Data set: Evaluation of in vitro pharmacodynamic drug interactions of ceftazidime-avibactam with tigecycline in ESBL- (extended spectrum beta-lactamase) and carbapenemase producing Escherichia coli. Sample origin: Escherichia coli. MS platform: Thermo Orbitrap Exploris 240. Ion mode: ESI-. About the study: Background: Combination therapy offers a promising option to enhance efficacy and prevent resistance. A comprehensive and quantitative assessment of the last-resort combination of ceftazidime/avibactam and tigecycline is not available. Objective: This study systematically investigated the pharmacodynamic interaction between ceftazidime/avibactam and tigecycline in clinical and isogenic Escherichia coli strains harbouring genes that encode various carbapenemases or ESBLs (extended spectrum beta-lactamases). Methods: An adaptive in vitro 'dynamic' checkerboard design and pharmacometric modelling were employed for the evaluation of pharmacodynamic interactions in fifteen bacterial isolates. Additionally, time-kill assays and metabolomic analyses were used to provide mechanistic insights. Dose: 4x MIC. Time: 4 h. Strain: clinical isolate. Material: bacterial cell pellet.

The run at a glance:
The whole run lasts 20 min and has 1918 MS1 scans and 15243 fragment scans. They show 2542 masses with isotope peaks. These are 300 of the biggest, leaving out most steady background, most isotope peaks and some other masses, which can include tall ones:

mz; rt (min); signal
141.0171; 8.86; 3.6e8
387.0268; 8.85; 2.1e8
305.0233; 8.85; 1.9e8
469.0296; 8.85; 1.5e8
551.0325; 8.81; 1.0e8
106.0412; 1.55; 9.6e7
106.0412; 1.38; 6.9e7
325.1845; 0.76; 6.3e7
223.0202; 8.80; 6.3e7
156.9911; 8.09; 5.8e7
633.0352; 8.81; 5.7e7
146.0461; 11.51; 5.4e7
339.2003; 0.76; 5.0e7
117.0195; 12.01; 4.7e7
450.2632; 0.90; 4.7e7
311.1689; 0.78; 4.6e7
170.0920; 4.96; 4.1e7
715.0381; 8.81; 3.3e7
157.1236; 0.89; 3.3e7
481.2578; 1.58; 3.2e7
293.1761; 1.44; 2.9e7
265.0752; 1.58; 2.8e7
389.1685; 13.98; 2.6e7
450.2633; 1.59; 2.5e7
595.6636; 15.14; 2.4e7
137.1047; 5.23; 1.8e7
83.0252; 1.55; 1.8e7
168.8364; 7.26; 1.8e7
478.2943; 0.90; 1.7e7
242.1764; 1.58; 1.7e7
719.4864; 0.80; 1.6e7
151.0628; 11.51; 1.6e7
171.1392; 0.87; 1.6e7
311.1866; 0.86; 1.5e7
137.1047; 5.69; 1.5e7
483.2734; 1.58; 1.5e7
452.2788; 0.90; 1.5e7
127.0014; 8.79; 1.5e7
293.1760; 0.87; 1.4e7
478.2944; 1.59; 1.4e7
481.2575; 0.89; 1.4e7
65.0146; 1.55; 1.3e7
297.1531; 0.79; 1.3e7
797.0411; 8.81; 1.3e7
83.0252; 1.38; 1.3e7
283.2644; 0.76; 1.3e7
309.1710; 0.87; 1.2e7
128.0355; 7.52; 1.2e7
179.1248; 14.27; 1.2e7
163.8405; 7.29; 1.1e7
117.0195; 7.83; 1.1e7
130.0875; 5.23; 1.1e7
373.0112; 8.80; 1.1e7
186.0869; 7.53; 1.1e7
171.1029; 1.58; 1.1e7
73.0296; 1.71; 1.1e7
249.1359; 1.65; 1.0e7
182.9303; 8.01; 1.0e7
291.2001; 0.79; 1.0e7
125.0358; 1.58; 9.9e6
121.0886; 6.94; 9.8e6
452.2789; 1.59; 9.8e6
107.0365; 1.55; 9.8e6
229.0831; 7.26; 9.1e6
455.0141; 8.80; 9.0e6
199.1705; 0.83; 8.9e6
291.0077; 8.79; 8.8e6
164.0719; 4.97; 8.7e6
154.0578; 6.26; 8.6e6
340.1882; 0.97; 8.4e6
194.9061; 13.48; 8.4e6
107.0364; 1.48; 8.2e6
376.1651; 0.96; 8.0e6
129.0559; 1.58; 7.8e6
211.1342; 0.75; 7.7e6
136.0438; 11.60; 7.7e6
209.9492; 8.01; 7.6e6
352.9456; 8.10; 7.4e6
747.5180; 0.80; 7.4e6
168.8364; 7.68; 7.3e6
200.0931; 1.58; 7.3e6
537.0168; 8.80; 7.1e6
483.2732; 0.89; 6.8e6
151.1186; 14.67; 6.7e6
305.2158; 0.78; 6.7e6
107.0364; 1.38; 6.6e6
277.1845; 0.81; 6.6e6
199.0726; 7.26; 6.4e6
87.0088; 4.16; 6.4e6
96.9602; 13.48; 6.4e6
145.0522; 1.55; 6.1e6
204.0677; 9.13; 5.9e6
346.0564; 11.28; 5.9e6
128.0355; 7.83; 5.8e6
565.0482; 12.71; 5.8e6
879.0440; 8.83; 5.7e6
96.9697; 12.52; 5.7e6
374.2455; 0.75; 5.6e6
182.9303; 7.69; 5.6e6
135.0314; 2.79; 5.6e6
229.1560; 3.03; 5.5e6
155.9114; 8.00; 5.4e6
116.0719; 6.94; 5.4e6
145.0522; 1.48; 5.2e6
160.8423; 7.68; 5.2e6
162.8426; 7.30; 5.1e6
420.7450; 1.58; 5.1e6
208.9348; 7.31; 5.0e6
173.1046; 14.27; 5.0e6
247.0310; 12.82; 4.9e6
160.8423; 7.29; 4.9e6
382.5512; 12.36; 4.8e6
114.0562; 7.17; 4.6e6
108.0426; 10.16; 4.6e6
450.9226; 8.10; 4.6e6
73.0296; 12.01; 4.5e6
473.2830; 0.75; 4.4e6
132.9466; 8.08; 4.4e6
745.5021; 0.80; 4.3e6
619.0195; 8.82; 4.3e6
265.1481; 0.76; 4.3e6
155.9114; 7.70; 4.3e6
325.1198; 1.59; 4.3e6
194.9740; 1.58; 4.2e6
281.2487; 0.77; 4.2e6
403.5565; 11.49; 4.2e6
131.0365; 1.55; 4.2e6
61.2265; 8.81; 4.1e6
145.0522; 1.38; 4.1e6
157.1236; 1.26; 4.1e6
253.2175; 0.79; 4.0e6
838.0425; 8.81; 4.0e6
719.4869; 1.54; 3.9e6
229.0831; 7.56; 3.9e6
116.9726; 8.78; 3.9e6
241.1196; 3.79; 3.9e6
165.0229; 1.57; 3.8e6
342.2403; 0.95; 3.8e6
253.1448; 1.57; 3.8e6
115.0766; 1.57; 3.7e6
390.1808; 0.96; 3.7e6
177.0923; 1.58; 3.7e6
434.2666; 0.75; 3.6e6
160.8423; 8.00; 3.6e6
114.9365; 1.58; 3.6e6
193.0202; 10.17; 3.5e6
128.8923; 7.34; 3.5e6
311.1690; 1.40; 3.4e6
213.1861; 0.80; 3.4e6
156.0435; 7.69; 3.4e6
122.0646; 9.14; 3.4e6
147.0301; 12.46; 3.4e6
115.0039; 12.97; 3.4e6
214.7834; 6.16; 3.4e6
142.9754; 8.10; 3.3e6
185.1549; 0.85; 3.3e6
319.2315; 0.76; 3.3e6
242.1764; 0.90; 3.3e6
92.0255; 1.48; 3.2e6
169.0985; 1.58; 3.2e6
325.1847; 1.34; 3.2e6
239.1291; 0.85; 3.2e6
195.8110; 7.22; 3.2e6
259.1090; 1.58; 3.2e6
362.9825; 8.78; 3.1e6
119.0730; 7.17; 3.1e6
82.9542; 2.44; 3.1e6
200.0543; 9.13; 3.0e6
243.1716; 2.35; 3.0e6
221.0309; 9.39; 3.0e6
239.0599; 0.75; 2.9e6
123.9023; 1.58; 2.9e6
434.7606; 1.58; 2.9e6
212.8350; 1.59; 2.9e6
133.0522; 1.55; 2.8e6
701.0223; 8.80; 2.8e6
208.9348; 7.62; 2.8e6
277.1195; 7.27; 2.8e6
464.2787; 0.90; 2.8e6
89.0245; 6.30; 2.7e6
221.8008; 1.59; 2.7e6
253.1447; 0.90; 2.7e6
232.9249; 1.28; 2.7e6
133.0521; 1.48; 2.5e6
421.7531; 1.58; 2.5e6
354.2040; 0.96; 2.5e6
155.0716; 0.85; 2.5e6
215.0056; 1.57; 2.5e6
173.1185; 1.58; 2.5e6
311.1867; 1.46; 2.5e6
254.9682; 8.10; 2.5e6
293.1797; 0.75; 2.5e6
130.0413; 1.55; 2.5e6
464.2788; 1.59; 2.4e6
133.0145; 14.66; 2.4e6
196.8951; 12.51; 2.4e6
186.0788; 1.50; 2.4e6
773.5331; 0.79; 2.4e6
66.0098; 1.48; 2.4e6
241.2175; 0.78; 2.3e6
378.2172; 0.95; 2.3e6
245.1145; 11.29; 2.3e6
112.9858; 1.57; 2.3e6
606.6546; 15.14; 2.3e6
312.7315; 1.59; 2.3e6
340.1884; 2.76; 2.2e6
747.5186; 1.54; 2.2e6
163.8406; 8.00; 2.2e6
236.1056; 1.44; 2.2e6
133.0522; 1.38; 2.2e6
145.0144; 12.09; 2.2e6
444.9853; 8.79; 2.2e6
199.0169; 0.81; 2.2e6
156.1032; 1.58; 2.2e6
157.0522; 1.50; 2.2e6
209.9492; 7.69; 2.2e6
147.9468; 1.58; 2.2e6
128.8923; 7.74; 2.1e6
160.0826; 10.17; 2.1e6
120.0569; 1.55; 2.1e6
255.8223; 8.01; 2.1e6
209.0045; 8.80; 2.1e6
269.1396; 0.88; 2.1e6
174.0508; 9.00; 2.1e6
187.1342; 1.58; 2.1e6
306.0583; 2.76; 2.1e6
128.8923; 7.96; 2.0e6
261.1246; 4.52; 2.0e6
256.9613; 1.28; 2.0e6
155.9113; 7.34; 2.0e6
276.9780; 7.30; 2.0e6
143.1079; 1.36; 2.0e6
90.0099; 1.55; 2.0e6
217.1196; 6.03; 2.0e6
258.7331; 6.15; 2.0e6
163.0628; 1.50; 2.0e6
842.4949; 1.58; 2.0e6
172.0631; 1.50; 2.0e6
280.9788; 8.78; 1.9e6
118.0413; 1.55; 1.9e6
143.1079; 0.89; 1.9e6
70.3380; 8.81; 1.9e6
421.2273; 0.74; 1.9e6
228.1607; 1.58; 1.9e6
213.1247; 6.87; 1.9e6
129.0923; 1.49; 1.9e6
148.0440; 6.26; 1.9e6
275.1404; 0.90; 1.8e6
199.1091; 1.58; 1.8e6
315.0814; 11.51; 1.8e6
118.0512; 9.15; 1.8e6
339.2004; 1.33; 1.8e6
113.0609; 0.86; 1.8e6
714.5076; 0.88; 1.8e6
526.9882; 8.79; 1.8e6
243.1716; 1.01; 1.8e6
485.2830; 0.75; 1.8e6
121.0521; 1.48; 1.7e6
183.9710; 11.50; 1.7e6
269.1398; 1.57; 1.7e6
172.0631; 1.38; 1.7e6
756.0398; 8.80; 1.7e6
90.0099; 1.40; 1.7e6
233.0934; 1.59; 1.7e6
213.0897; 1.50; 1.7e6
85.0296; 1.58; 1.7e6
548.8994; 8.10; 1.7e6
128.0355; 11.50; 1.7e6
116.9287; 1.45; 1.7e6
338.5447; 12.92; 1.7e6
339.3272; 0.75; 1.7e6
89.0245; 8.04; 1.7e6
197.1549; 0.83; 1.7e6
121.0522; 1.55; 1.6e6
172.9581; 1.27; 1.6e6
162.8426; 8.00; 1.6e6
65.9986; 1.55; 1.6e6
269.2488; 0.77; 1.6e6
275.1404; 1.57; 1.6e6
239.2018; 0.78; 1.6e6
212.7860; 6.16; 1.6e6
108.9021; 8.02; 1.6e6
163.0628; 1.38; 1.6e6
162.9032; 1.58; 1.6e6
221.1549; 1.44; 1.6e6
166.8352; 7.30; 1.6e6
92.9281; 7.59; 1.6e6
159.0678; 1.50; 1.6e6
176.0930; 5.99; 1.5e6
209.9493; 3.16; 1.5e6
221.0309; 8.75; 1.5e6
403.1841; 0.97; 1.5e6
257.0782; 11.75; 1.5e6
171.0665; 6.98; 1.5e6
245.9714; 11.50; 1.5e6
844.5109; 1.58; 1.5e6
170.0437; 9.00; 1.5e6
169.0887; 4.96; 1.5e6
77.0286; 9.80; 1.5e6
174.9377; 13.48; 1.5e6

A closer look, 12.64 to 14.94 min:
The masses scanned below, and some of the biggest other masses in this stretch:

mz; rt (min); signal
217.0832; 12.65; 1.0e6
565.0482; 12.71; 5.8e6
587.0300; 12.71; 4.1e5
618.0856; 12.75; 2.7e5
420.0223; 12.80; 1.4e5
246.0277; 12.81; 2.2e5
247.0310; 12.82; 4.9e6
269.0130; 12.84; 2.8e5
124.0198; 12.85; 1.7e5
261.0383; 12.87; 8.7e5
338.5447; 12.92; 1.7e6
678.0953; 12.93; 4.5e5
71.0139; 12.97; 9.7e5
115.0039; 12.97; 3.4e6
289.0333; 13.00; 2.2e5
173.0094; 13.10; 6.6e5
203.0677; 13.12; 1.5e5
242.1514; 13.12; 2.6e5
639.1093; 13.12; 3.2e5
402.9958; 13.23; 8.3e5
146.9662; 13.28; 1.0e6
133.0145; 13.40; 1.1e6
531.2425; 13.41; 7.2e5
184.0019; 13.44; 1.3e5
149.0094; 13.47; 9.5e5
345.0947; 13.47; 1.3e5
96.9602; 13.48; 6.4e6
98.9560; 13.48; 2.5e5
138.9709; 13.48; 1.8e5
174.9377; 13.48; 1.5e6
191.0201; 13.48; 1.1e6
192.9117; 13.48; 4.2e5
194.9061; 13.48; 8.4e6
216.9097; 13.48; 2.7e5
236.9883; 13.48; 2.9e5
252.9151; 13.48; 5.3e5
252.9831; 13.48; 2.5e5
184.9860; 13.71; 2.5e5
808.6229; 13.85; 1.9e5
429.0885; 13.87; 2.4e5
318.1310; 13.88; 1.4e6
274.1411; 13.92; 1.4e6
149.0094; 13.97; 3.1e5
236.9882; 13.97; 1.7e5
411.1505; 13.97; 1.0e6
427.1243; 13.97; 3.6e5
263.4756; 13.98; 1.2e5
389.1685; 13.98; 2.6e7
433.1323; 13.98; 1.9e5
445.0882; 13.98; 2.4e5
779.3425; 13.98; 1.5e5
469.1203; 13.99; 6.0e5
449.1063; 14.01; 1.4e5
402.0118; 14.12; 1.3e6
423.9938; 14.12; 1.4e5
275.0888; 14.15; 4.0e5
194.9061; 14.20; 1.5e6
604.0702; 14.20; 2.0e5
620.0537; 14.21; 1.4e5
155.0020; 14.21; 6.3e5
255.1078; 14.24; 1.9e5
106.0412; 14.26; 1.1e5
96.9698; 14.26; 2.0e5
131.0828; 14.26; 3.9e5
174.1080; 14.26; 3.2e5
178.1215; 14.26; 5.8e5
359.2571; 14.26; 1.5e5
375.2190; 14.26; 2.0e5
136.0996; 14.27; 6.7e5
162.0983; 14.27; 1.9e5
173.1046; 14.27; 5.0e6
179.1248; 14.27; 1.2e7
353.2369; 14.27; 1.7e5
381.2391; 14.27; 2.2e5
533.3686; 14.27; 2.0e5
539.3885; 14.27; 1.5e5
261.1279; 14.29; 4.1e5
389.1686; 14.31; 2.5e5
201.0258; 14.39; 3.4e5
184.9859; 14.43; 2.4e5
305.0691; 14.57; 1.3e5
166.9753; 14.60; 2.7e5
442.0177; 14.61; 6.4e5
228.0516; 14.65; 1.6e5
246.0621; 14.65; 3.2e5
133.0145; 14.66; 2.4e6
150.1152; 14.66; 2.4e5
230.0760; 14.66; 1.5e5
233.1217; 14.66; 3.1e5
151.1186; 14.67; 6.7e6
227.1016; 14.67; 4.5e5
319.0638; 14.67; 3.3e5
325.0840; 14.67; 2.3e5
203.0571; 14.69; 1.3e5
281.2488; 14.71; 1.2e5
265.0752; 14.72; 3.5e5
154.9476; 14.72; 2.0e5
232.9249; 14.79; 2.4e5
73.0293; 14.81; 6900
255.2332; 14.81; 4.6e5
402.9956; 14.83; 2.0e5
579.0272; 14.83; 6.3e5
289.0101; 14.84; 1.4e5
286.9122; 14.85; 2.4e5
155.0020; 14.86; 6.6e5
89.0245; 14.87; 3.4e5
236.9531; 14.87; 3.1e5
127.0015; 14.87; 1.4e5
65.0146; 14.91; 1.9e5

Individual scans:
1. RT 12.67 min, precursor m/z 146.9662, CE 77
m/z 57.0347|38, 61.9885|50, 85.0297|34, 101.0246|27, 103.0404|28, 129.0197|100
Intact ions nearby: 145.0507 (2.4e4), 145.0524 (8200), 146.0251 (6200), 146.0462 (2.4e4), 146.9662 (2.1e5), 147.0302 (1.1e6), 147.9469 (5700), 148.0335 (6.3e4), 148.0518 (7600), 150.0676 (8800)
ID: Formula: undetermined. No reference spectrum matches. The spectrum may be mixed.

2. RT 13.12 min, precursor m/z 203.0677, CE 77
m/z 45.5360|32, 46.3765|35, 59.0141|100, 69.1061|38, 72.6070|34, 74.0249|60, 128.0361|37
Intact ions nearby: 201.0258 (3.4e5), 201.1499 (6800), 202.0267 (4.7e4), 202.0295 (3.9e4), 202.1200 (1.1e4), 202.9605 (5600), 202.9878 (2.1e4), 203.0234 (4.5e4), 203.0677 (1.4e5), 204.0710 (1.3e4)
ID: Ion formula C7H11N2O5-; adduct and structure open. (p = 0.98).
Peaks:
  m/z 59.0141 C2H3O2-
  m/z 74.0249 C2H4NO2-
  m/z 128.0361 C5H6NO3-

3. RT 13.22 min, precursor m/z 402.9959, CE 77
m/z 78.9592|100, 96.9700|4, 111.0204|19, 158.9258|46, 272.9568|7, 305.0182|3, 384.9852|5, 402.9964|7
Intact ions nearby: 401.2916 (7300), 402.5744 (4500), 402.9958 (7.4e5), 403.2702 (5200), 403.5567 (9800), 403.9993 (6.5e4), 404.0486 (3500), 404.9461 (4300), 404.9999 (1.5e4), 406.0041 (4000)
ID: Neutral formula C9H14N2O12P2 ([M-H]-); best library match Uridine 5'-diphosphate, SMILES O=c1ccn(C2OC(COP(=O)(O)OP(=O)(O)O)C(O)C2O)c(=O)[nH]1.
Peaks:
  m/z 78.9592 O3P- metaphosphate
  m/z 111.0204 C4H3N2O2-
  m/z 305.0182 C9H10N2O8P-
  m/z 384.9852 C9H11N2O11P2-
  m/z 402.9964 precursor

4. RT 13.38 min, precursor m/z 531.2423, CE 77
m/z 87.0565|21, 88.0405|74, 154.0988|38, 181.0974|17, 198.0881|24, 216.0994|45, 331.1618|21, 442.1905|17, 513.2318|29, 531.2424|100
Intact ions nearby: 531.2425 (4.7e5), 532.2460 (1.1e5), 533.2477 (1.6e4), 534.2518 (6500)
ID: Ion C21H35N6O10-, likely [M-H]- of C21H36N6O10; structure open. (p = 0.92). Class: Carboxylic acids and derivatives.
Peaks:
  m/z 87.0565 C3H7N2O-
  m/z 88.0405 C3H6NO2-
  m/z 154.0988 C7H12N3O-
  m/z 181.0974 C7H11N5O-•
  m/z 198.0881 C8H12N3O3-
  m/z 216.0994 C8H14N3O4-
  m/z 331.1618 C12H27O10-
  m/z 513.2318 C21H33N6O9-
  m/z 531.2424 precursor
Chance of each structure for C21H36N6O10 [M-H]-:
  0.18 CC(N)C(=O)NC(CCC(=O)NC(CCCC(N)C(=O)O)C(=O)NC(C)C(=O)NC(C)C(=O)O)C(=O)O
  0.82 something else

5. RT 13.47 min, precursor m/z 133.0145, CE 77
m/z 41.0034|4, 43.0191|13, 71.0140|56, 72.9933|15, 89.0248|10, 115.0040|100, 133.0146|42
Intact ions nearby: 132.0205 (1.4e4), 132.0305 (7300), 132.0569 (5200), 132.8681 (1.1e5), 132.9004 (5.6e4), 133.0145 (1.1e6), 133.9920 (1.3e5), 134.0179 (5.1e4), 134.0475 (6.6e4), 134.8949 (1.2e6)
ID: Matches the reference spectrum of Malic acid. Formula C4H6O5, ion [M-H]-, structure O=C(O)CC(O)C(=O)O. Isomers are not excluded. (Hydroxy acids and derivatives).
Peaks:
  m/z 41.0034 C2HO-
  m/z 43.0191 C2H3O-
  m/z 71.0140 C3H3O2-
  m/z 72.9933 C2HO3-
  m/z 89.0248 C3H5O3-
  m/z 115.0040 C4H3O4-
  m/z 133.0146 precursor

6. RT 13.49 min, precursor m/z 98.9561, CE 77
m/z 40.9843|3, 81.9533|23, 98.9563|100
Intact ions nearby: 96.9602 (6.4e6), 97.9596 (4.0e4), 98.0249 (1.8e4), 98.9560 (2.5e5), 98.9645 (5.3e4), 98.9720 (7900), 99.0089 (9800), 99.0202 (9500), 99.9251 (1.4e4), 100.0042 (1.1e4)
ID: Reads as inorganic or metal-containing ion. (p = 0.80)

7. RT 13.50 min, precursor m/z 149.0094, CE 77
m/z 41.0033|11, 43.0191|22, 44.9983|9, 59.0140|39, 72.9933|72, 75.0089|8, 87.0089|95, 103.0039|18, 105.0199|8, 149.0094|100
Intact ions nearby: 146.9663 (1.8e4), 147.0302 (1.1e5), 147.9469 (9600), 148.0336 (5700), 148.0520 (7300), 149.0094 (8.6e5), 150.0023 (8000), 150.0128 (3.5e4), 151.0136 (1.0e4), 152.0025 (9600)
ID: Level 2: Tartaric acid | C4H6O6 | [M-H]- | C(O)(C(=O)O)C(O)C(=O)O. Compound class: Organic oxygen compounds > Organooxygen compounds.
Peaks:
  m/z 41.0033 C2HO-
  m/z 43.0191 C2H3O-
  m/z 44.9983 CHO2-
  m/z 59.0140 C2H3O2- acetate or sugar cross-ring ion
  m/z 72.9933 C2HO3-
  m/z 75.0089 C2H3O3-
  m/z 87.0089 C3H3O3-
  m/z 103.0039 C3H3O4-
  m/z 105.0199 C3H5O4-
  m/z 149.0094 precursor

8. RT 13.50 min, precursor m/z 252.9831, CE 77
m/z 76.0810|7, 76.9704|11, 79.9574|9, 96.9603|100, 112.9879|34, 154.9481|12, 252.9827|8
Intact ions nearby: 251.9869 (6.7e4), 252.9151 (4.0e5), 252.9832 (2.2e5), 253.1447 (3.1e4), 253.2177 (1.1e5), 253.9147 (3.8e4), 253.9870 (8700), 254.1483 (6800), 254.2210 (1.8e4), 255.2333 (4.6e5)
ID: Reads as inorganic or metal-containing ion. (p = 0.65) The spectrum may be mixed.

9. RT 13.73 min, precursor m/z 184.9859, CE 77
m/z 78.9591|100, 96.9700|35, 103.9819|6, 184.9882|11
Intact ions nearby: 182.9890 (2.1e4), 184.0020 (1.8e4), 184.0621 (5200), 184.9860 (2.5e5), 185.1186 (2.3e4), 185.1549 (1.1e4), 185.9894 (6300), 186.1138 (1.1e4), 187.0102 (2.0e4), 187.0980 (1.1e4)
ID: Ion C3H6O7P-, likely [M-H]- of C3H7O7P; structure open. (p = 0.91).
Peaks:
  m/z 78.9591 O3P-
  m/z 96.9700 H2O4P-
  m/z 184.9882 precursor
Chance of each structure for C3H7O7P [M-H]-:
  0.41 3-phosphoglyceric acid, O=C(O)C(O)COP(=O)(O)O
  0.21 2-phosphoglyceric acid, O=C(O)C(CO)OP(=O)(O)O
  0.05 3-hydroxy-3-phosphonooxypropanoic acid, O=C(O)CC(O)OP(=O)(O)O
  0.33 something else

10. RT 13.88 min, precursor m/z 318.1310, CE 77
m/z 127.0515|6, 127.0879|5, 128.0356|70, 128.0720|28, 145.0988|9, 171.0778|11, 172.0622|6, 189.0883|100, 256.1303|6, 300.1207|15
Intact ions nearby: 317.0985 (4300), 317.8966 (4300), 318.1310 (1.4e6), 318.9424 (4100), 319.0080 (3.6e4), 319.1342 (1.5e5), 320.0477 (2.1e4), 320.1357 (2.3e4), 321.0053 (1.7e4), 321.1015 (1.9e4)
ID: Ion formula C12H20N3O7-; adduct and structure open. (p = 1.00). Class: Carboxylic acids and derivatives.
Peaks:
  m/z 127.0515 C5H7N2O2-
  m/z 127.0879 C6H11N2O-
  m/z 128.0356 C5H6NO3-
  m/z 128.0720 C6H10NO2-
  m/z 145.0988 C6H13N2O2-
  m/z 171.0778 C7H11N2O3-
  m/z 172.0622 C7H10NO4-
  m/z 189.0883 C7H13N2O4-
  m/z 256.1303 C11H18N3O4-
  m/z 300.1207 C12H18N3O6-

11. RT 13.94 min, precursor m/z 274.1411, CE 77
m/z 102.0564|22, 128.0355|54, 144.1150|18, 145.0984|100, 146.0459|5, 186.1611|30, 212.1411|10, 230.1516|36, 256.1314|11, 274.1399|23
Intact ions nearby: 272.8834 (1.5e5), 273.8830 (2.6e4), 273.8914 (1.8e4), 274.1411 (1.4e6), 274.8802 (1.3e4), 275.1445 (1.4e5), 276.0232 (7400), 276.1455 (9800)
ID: Ion formula C11H20N3O5-; adduct and structure open. (p = 1.00). Class: Carboxylic acids and derivatives.
Peaks:
  m/z 102.0564 C4H8NO2-
  m/z 128.0355 C5H6NO3-
  m/z 144.1150 C6H14N3O-
  m/z 145.0984 C6H13N2O2-
  m/z 146.0459 C5H8NO4-
  m/z 186.1611 C9H20N3O-
  m/z 212.1411 C10H18N3O2-
  m/z 230.1516 C10H20N3O3-
  m/z 256.1314 C11H18N3O4-
  m/z 274.1399 precursor

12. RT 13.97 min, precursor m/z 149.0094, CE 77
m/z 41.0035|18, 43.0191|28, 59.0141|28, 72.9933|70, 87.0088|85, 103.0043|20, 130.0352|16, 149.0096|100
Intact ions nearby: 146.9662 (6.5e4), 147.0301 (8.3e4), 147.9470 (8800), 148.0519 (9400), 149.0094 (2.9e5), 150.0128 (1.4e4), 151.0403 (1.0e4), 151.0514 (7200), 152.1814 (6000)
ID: Neutral formula C4H6O6 ([M-H]-); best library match Tartaric acid, SMILES O=C(O)C(O)C(O)C(=O)O. Compound class: Organic oxygen compounds / Organooxygen compounds.
Peaks:
  m/z 41.0035 C2HO-
  m/z 43.0191 C2H3O-
  m/z 59.0141 C2H3O2- acetate or sugar cross-ring ion
  m/z 72.9933 C2HO3-
  m/z 87.0088 C3H3O3-
  m/z 103.0043 C3H3O4-
  m/z 149.0096 precursor

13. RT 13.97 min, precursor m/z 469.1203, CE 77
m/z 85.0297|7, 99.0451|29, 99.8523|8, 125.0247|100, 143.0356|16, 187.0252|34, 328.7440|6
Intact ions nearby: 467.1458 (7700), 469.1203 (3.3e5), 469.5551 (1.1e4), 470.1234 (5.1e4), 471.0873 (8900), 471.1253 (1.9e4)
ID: Ion formula probably C17H25O15-. (p = 0.81).
Peaks:
  m/z 85.0297 C4H5O2-
  m/z 99.0451 C5H7O2-
  m/z 125.0247 C6H5O3-
  m/z 143.0356 C6H7O4-
  m/z 187.0252 C7H7O6-

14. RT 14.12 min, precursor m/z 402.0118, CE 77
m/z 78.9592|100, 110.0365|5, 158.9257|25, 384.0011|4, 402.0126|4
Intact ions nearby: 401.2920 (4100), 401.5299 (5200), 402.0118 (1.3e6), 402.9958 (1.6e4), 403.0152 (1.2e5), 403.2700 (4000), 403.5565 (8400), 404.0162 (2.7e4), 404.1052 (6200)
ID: C9H15N3O11P2, seen as [M-H]-. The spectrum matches Cytidine 5'-diphosphate, OP(=O)(O)OP(=O)(O)OCC1OC(n2ccc(=N)nc2O)C(O)C1O (MSI level 2). Regioisomers cannot be ruled out by MS2. Class: Nucleosides, nucleotides, and analogues / Pyrimidine nucleotides.
Peaks:
  m/z 78.9592 O3P- metaphosphate
  m/z 110.0365 C4H4N3O-
  m/z 402.0126 precursor

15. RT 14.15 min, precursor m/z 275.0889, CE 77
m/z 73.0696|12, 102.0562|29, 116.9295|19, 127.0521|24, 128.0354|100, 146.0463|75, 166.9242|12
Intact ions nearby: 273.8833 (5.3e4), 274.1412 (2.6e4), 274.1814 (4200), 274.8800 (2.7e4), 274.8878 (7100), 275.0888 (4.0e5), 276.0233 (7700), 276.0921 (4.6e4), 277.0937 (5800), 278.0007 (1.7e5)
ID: Ion formula C10H15N2O7-; adduct and structure open. (p = 1.00). Class: Carboxylic acids and derivatives.
Peaks:
  m/z 102.0562 C4H8NO2-
  m/z 127.0521 C5H7N2O2-
  m/z 128.0354 C5H6NO3-
  m/z 146.0463 C5H8NO4-

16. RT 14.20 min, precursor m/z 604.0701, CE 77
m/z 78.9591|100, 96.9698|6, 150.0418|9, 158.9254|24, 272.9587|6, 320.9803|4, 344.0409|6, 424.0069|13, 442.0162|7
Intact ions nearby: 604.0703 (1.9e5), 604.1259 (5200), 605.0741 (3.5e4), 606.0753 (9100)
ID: C16H25N5O16P2, seen as [M-H]-. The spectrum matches Guanosine diphosphate mannose, N=c1nc(O)c2ncn(C3OC(COP(=O)(O)OP(=O)(O)OC4OC(CO)C(O)C(O)C4O)C(O)C3O)c2[nH]1 (MSI level 2). Isomers are not excluded.
Peaks:
  m/z 78.9591 O3P-
  m/z 96.9698 H2O4P-
  m/z 344.0409 C10H11N5O7P-
  m/z 424.0069 C10H12N5O10P2-

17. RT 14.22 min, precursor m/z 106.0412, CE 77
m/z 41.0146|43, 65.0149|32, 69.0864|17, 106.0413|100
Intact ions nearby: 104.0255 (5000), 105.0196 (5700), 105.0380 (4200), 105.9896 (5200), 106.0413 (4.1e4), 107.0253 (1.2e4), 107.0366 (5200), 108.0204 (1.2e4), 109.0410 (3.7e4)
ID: Ion C5H4N3-, likely [M-H]- of C5H5N3; structure open. (p = 0.90).
Peaks:
  m/z 65.0149 C3HN2-
  m/z 106.0413 precursor

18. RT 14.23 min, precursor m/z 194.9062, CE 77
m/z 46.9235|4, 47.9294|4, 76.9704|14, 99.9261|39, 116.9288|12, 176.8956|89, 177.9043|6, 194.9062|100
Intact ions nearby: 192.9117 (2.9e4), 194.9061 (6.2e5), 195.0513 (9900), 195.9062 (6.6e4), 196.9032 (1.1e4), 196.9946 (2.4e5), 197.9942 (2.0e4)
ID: Reads as inorganic or metal-containing ion. (p = 0.80)

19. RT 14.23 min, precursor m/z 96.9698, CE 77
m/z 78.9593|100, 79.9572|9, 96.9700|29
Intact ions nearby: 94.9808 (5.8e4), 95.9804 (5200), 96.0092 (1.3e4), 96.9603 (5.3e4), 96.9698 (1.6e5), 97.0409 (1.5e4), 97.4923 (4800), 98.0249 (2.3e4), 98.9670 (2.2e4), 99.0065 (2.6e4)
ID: Ion formula probably CH2ClO3-. This scan alone may not settle the call. (p = 0.87).
Peaks:
  m/z 78.9593 CClO2-
  m/z 96.9700 precursor
Chance of each structure for CH3ClO3 [M-H]-:
  0.30 chloromethanetriol, OC(O)(O)Cl
  0.70 something else

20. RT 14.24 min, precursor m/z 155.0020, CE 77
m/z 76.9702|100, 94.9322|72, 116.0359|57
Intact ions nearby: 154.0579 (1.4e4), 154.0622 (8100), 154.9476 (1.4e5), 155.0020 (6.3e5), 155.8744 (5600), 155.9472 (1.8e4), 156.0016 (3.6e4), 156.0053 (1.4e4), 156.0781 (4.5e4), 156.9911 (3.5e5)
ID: Ion formula probably C3H7O5S-.

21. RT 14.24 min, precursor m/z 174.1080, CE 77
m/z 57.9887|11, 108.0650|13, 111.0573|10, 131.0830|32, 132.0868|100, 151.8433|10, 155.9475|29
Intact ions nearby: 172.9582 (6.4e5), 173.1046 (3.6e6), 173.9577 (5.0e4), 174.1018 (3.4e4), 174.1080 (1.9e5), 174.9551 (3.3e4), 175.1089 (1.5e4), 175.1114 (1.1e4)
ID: Ion formula C6H13N4O2-; adduct and structure open. What was isolated is the M+1 isotope of that ion.

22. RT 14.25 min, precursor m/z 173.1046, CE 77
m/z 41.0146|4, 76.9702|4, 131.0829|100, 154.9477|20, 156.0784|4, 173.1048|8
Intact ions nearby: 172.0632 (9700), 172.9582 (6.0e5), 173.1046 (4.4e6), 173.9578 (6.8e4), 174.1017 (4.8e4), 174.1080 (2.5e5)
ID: Ion formula C6H13N4O2-; adduct and structure open. (p = 1.00).
Peaks:
  m/z 131.0829 C5H11N2O2-
  m/z 173.1048 precursor

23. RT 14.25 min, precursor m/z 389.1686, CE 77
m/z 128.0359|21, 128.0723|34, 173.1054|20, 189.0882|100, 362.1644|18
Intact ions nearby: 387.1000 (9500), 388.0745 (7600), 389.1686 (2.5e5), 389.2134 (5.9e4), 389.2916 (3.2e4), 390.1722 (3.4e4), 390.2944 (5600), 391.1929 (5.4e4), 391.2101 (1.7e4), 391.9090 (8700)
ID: Ion C15H25N4O8-, likely [M-H]- of C15H26N4O8; structure open. (p = 0.87).
Peaks:
  m/z 128.0359 C5H6NO3-
  m/z 128.0723 C6H10NO2-
  m/z 173.1054 C6H13N4O2-
  m/z 189.0882 C7H13N2O4-
Chance of each structure for C15H26N4O8 [M-H]-:
  0.49 alanyl-gamma-glutamyl-meso-diaminopimelic acid, CC(N)C(=O)NC(CCC(=O)NC(CCCC(N)C(=O)O)C(=O)O)C(=O)O
  0.07 CC(N)C(=O)NC(CCC(=O)O)C(=O)NC(CCCC(N)C(=O)O)C(=O)O
  0.44 something else

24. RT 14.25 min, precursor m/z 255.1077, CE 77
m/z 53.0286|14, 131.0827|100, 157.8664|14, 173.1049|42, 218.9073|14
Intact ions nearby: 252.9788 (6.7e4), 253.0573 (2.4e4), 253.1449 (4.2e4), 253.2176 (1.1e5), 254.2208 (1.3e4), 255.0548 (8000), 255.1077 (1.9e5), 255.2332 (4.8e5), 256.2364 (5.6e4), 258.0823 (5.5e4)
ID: Formula: undetermined. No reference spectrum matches. The spectrum may be mixed.

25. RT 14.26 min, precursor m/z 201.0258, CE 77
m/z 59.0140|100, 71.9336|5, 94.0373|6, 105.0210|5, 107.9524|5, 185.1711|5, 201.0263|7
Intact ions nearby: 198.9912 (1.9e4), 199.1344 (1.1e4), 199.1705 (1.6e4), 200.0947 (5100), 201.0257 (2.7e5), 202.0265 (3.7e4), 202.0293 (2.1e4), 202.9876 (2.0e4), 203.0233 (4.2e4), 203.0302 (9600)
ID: Candidate ion formulas, none certain: C5H13O4S2-, score 0.13. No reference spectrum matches.

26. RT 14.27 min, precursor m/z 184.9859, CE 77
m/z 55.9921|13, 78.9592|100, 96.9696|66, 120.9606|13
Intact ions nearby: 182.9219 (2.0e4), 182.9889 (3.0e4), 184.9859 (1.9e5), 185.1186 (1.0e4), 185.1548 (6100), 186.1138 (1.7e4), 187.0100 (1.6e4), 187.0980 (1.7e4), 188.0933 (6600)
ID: Ion C3H6O7P-, likely [M-H]- of C3H7O7P; structure open. (p = 0.97).
Peaks:
  m/z 78.9592 O3P-
  m/z 96.9696 H2O4P-
Chance of each structure for C3H7O7P [M-H]-:
  0.10 3-phosphoglyceric acid, O=C(O)C(O)COP(=O)(O)O
  0.10 2-phosphoglyceric acid, O=C(O)C(CO)OP(=O)(O)O
  0.80 something else

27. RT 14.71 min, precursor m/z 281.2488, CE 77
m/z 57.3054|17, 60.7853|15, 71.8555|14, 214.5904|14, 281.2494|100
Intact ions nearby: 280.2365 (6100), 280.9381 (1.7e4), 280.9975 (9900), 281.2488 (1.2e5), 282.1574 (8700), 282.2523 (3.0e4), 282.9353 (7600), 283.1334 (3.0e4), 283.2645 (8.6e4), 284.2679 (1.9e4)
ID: Ion formula C18H33O2-; adduct and structure open. This scan alone may not settle the call.

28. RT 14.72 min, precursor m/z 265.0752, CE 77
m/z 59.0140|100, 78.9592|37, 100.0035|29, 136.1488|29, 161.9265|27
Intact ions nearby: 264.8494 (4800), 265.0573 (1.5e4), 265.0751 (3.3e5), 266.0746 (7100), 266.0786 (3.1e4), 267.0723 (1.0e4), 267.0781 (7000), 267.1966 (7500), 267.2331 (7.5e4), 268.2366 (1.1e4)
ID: Ion formula probably C10H17O6S-. This scan alone may not settle the call. Much of the strong signal is not assigned to this ion.

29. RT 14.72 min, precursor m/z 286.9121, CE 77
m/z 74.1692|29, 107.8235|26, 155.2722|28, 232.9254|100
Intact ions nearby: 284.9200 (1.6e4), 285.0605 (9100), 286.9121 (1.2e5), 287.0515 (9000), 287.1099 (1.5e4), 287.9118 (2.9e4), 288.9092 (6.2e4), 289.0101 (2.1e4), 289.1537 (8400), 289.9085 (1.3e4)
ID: Reads as inorganic or metal-containing ion. This scan alone may not settle the call. (p = 0.78)

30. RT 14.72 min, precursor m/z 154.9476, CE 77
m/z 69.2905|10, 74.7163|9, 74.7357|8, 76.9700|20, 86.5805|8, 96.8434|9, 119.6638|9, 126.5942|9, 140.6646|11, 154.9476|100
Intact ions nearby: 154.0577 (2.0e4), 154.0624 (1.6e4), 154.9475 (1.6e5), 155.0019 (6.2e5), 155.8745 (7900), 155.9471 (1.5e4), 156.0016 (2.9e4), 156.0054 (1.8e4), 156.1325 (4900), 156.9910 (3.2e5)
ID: Ion formula probably C2H3O4S2-. This scan alone may not settle the call. The spectrum may be mixed.

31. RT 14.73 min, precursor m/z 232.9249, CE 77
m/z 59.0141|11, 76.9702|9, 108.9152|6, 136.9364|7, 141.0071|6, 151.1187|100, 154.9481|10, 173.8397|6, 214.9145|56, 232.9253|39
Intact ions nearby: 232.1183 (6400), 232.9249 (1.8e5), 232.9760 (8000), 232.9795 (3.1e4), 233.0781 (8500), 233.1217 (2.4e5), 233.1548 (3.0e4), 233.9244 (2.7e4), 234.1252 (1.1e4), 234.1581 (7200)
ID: Reads as inorganic or metal-containing ion. (p = 0.80) The spectrum may be mixed.

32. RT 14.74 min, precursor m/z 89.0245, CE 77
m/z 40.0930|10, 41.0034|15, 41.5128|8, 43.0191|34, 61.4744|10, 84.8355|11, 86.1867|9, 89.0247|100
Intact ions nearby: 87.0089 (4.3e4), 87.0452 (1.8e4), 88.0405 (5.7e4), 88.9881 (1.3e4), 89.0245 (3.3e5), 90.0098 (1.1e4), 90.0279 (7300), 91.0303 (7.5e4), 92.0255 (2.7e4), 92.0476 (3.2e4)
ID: Ion formula C3H5O3-; adduct and structure open. (p = 1.00).
Peaks:
  m/z 41.0034 C2HO-
  m/z 43.0191 C2H3O-
  m/z 89.0247 precursor

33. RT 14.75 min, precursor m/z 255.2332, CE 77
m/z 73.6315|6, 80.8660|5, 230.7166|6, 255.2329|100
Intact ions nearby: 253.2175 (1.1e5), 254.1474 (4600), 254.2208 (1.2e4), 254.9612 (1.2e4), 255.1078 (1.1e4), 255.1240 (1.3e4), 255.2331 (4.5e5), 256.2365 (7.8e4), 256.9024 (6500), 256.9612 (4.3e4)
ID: Ion formula probably C16H31O2-. This scan alone may not settle the call.

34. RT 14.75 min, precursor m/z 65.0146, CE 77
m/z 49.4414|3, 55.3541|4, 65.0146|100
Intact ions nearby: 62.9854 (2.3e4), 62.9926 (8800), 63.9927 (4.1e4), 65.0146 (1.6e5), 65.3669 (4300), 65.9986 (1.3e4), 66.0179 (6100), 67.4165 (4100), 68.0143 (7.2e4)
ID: Ion formula C3HN2-; adduct and structure open. This scan alone may not settle the call.

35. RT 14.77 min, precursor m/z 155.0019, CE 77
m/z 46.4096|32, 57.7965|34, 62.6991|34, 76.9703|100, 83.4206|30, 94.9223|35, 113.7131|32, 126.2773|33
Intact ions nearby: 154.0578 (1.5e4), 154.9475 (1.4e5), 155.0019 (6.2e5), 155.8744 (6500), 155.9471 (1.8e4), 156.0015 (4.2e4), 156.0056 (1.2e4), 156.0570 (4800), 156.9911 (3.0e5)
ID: Ion formula probably C3H7O5S-. This scan alone may not settle the call.

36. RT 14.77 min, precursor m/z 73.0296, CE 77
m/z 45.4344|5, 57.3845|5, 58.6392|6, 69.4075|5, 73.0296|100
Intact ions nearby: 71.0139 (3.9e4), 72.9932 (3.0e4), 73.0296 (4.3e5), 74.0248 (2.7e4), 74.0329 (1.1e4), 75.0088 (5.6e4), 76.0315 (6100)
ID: Ion formula C3H5O2-; adduct and structure open. This scan alone may not settle the call.

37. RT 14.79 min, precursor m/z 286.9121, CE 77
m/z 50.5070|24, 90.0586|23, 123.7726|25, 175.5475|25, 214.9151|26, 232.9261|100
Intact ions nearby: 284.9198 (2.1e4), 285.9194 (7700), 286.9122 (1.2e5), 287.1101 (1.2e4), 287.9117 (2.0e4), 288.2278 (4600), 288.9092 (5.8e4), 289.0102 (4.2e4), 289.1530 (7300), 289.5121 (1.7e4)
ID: Reads as inorganic or metal-containing ion. This scan alone may not settle the call. (p = 0.78)

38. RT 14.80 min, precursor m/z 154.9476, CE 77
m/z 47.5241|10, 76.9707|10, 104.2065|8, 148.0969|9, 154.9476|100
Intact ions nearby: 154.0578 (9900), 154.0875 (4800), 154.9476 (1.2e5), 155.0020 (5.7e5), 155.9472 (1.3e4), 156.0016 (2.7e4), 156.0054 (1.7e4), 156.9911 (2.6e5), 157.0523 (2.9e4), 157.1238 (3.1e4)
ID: Ion formula probably C2H3O4S2-. This scan alone may not settle the call. The spectrum may be mixed.

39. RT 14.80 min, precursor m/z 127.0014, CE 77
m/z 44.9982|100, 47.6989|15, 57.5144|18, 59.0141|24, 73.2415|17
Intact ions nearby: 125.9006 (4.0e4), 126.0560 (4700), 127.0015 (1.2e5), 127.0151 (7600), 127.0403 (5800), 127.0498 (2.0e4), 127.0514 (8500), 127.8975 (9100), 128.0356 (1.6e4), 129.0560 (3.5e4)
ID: Likely salt cluster ion: C3H4O4Na-. (p = 0.97)

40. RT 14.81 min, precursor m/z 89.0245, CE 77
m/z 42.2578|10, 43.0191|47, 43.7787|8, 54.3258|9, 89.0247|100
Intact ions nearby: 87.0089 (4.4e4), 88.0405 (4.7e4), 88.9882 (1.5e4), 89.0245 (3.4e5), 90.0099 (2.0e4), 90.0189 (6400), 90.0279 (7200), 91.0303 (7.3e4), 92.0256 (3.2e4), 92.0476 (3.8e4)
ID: Ion formula C3H5O3-; adduct and structure open. This scan alone may not settle the call. (p = 0.98).
Peaks:
  m/z 43.0191 C2H3O-
  m/z 89.0247 precursor

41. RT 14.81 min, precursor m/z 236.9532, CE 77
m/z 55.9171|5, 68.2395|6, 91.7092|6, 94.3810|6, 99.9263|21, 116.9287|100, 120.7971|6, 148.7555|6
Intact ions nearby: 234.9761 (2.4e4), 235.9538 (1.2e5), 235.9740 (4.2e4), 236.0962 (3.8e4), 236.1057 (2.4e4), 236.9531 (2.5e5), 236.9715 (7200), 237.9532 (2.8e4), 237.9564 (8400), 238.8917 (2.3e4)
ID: Reads as inorganic or metal-containing ion. This scan alone may not settle the call. (p = 0.78)

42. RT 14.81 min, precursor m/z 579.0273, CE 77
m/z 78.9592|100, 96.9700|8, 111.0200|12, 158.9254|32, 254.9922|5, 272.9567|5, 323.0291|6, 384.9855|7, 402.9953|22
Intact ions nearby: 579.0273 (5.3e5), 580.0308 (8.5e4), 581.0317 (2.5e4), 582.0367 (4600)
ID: [M-H]-, C15H22N2O18P2, O=C(O)C1OC(OP(=O)(O)OP(=O)(O)OCC2OC(n3ccc(O)nc3=O)C(O)C2O)C(O)C(O)C1O, Uridine 5'-diphosphoglucuronic acid [level 2] Regioisomers cannot be ruled out by MS2.
Peaks:
  m/z 78.9592 O3P-
  m/z 96.9700 H2O4P-
  m/z 111.0200 C4H3N2O2-
  m/z 254.9922 C6H8O9P-
  m/z 323.0291 C9H12N2O9P-
  m/z 402.9953 C9H13N2O12P2-

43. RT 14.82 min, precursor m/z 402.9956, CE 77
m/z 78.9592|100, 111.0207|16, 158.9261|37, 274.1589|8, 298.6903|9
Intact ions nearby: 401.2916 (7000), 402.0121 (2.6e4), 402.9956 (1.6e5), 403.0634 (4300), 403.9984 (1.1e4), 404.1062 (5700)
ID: Appears at about the same time as scan 42, which has this ion among its fragments, so it may be a piece broken off in the ion source. Without that clue: [M-H]- of C9H14N2O12P2: Uridine 5'-diphosphate, O=c1ccn(C2OC(COP(=O)(O)OP(=O)(O)O)C(O)C2O)c(=O)[nH]1, or an isomer much like it. (p = 0.96). Class: Pyrimidine nucleotides.
Peaks:
  m/z 78.9592 O3P-
  m/z 111.0207 C4H3N2O2-
Chance of each structure for C9H14N2O12P2 [M-H]-:
  0.44 Uridine 5'-diphosphate, O=c1ccn(C2OC(COP(=O)(O)OP(=O)(O)O)C(O)C2O)c(=O)[nH]1
  0.56 something else

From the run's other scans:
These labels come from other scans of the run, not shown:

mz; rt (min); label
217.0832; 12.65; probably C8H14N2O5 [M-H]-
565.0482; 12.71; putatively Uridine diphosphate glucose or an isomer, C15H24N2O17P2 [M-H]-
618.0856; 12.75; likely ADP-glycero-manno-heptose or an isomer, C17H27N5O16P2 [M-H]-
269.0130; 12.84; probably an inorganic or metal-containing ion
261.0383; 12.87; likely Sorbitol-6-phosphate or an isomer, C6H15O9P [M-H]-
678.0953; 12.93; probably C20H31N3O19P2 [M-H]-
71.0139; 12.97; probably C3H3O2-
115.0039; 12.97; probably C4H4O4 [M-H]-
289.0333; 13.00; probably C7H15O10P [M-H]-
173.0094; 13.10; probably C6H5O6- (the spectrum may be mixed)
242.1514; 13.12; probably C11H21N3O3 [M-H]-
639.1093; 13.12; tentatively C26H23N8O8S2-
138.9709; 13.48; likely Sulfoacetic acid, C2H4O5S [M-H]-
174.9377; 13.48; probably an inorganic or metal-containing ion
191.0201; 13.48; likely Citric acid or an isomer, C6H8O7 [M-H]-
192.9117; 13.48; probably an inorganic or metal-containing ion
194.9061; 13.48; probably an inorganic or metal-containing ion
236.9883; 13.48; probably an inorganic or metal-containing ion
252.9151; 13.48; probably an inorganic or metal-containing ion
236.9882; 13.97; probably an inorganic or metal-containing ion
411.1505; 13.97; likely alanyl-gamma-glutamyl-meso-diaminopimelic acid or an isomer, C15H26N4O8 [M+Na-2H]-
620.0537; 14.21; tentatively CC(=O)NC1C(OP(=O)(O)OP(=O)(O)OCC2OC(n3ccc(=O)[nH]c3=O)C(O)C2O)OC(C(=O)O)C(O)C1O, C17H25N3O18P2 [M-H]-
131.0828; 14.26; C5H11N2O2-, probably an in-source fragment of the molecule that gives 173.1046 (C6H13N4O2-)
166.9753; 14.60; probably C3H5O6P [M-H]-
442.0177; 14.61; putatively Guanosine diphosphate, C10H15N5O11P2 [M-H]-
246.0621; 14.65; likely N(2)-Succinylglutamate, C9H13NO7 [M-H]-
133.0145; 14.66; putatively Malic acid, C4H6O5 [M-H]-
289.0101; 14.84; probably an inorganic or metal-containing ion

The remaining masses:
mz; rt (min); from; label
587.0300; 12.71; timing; probably [M+Na-2H]- of the molecule that gives 565.0482 (putatively Uridine diphosphate glucose or an isomer)
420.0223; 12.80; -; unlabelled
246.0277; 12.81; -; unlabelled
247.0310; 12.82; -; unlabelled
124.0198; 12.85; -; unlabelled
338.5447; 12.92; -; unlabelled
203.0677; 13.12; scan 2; C7H11N2O5-
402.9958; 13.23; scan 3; putatively Uridine 5'-diphosphate, C9H14N2O12P2 [M-H]-
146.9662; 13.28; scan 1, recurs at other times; unlabelled (perhaps background, or a peak's tail)
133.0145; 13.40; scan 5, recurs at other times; putatively Malic acid, C4H6O5 [M-H]- (perhaps background, or a peak's tail)
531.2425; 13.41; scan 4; probably C21H36N6O10 [M-H]-
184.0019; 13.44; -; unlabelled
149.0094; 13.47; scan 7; putatively Tartaric acid, C4H6O6 [M-H]-
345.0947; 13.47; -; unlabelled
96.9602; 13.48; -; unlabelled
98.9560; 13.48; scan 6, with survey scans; probably an isotope peak of 96.9602
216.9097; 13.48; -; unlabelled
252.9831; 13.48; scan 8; probably an inorganic or metal-containing ion
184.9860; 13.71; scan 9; probably C3H7O7P [M-H]-
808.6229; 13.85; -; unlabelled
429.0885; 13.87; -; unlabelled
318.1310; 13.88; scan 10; C12H20N3O7-
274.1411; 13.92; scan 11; C11H20N3O5-
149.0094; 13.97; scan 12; putatively Tartaric acid, C4H6O6 [M-H]-
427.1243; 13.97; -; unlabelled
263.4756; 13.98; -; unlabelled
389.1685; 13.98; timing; probably [M-H]- of the molecule that gives 411.1505 (C15H26N4O8)
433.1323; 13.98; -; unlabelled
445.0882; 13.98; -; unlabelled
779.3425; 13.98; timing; probably [2M-H]- of the molecule that gives 411.1505 (C15H26N4O8)
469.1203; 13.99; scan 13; tentatively C17H25O15-
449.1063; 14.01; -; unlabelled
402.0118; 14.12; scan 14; putatively Cytidine 5'-diphosphate, C9H15N3O11P2 [M-H]-
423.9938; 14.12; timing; probably [M+Na-2H]- of the molecule that gives 402.0118 (putatively Cytidine 5'-diphosphate)
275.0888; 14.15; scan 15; C10H15N2O7-
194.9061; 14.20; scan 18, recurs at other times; probably an inorganic or metal-containing ion (perhaps background, or a peak's tail)
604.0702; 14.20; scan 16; putatively Guanosine diphosphate mannose or an isomer, C16H25N5O16P2 [M-H]-
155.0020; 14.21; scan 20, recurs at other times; tentatively C3H7O5S- (perhaps background, or a peak's tail)
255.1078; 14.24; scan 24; unlabelled
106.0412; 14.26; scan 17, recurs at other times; probably C5H5N3 [M-H]- (perhaps background, or a peak's tail)
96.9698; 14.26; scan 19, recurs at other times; tentatively CH2ClO3- (perhaps background, or a peak's tail)
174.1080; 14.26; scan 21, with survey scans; probably an isotope peak of 173.1046
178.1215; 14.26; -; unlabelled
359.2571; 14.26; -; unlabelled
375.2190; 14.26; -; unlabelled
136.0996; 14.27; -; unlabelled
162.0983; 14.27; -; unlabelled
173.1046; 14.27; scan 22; C6H13N4O2-
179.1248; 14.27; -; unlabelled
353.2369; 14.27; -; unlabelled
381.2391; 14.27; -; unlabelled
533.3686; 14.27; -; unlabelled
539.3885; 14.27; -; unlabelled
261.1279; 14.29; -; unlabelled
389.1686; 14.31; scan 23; probably C15H26N4O8 [M-H]-
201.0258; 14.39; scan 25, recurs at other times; unlabelled (perhaps background, or a peak's tail)
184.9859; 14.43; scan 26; probably C3H7O7P [M-H]-
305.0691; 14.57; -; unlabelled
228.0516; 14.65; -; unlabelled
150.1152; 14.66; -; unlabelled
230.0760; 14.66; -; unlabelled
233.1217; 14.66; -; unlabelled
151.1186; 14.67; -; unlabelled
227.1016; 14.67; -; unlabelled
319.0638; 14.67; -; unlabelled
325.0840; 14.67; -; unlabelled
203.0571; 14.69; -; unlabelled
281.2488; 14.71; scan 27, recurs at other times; probably C18H33O2- (perhaps background, or a peak's tail)
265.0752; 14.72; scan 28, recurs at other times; tentatively C10H17O6S- (the spectrum may be mixed) (perhaps background, or a peak's tail)
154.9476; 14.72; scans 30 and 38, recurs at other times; tentatively C2H3O4S2- (the spectrum may be mixed) (perhaps background, or a peak's tail)
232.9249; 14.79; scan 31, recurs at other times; probably an inorganic or metal-containing ion (perhaps background, or a peak's tail)
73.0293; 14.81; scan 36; probably C3H5O2-
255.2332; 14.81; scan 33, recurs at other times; tentatively C16H31O2- (perhaps background, or a peak's tail)
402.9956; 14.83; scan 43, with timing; Uridine 5'-diphosphate or an isomer, C9H14N2O12P2 [M-H]-, though it may just be an in-source fragment of the molecule that gives 579.0272 (putatively Uridine 5'-diphosphoglucuronic acid or an isomer)
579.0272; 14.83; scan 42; putatively Uridine 5'-diphosphoglucuronic acid or an isomer, C15H22N2O18P2 [M-H]-
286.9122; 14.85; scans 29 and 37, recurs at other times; probably an inorganic or metal-containing ion (perhaps background, or a peak's tail)
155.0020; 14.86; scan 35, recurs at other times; tentatively C3H7O5S- (perhaps background, or a peak's tail)
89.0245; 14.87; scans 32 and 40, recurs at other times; C3H5O3- (perhaps background, or a peak's tail)
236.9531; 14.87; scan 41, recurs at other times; probably an inorganic or metal-containing ion (perhaps background, or a peak's tail)
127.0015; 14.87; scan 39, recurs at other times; probably a salt cluster ion (perhaps background, or a peak's tail)
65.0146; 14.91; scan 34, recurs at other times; probably C3HN2- (perhaps background, or a peak's tail)

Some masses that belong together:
- At 12.71 min, 2 masses probably come from one molecule, putatively Uridine diphosphate glucose or an isomer (C15H24N2O17P2): 565.0482 [M-H]- and 587.0300 [M+Na-2H]-.
- At 13.97 min, 3 masses probably come from one molecule, likely alanyl-gamma-glutamyl-meso-diaminopimelic acid or an isomer (C15H26N4O8): 411.1505 [M+Na-2H]-, 389.1685 [M-H]- and 779.3425 [2M-H]-.
- At 14.12 min, 2 masses probably come from one molecule, putatively Cytidine 5'-diphosphate (C9H15N3O11P2): 402.0118 [M-H]- and 423.9938 [M+Na-2H]-.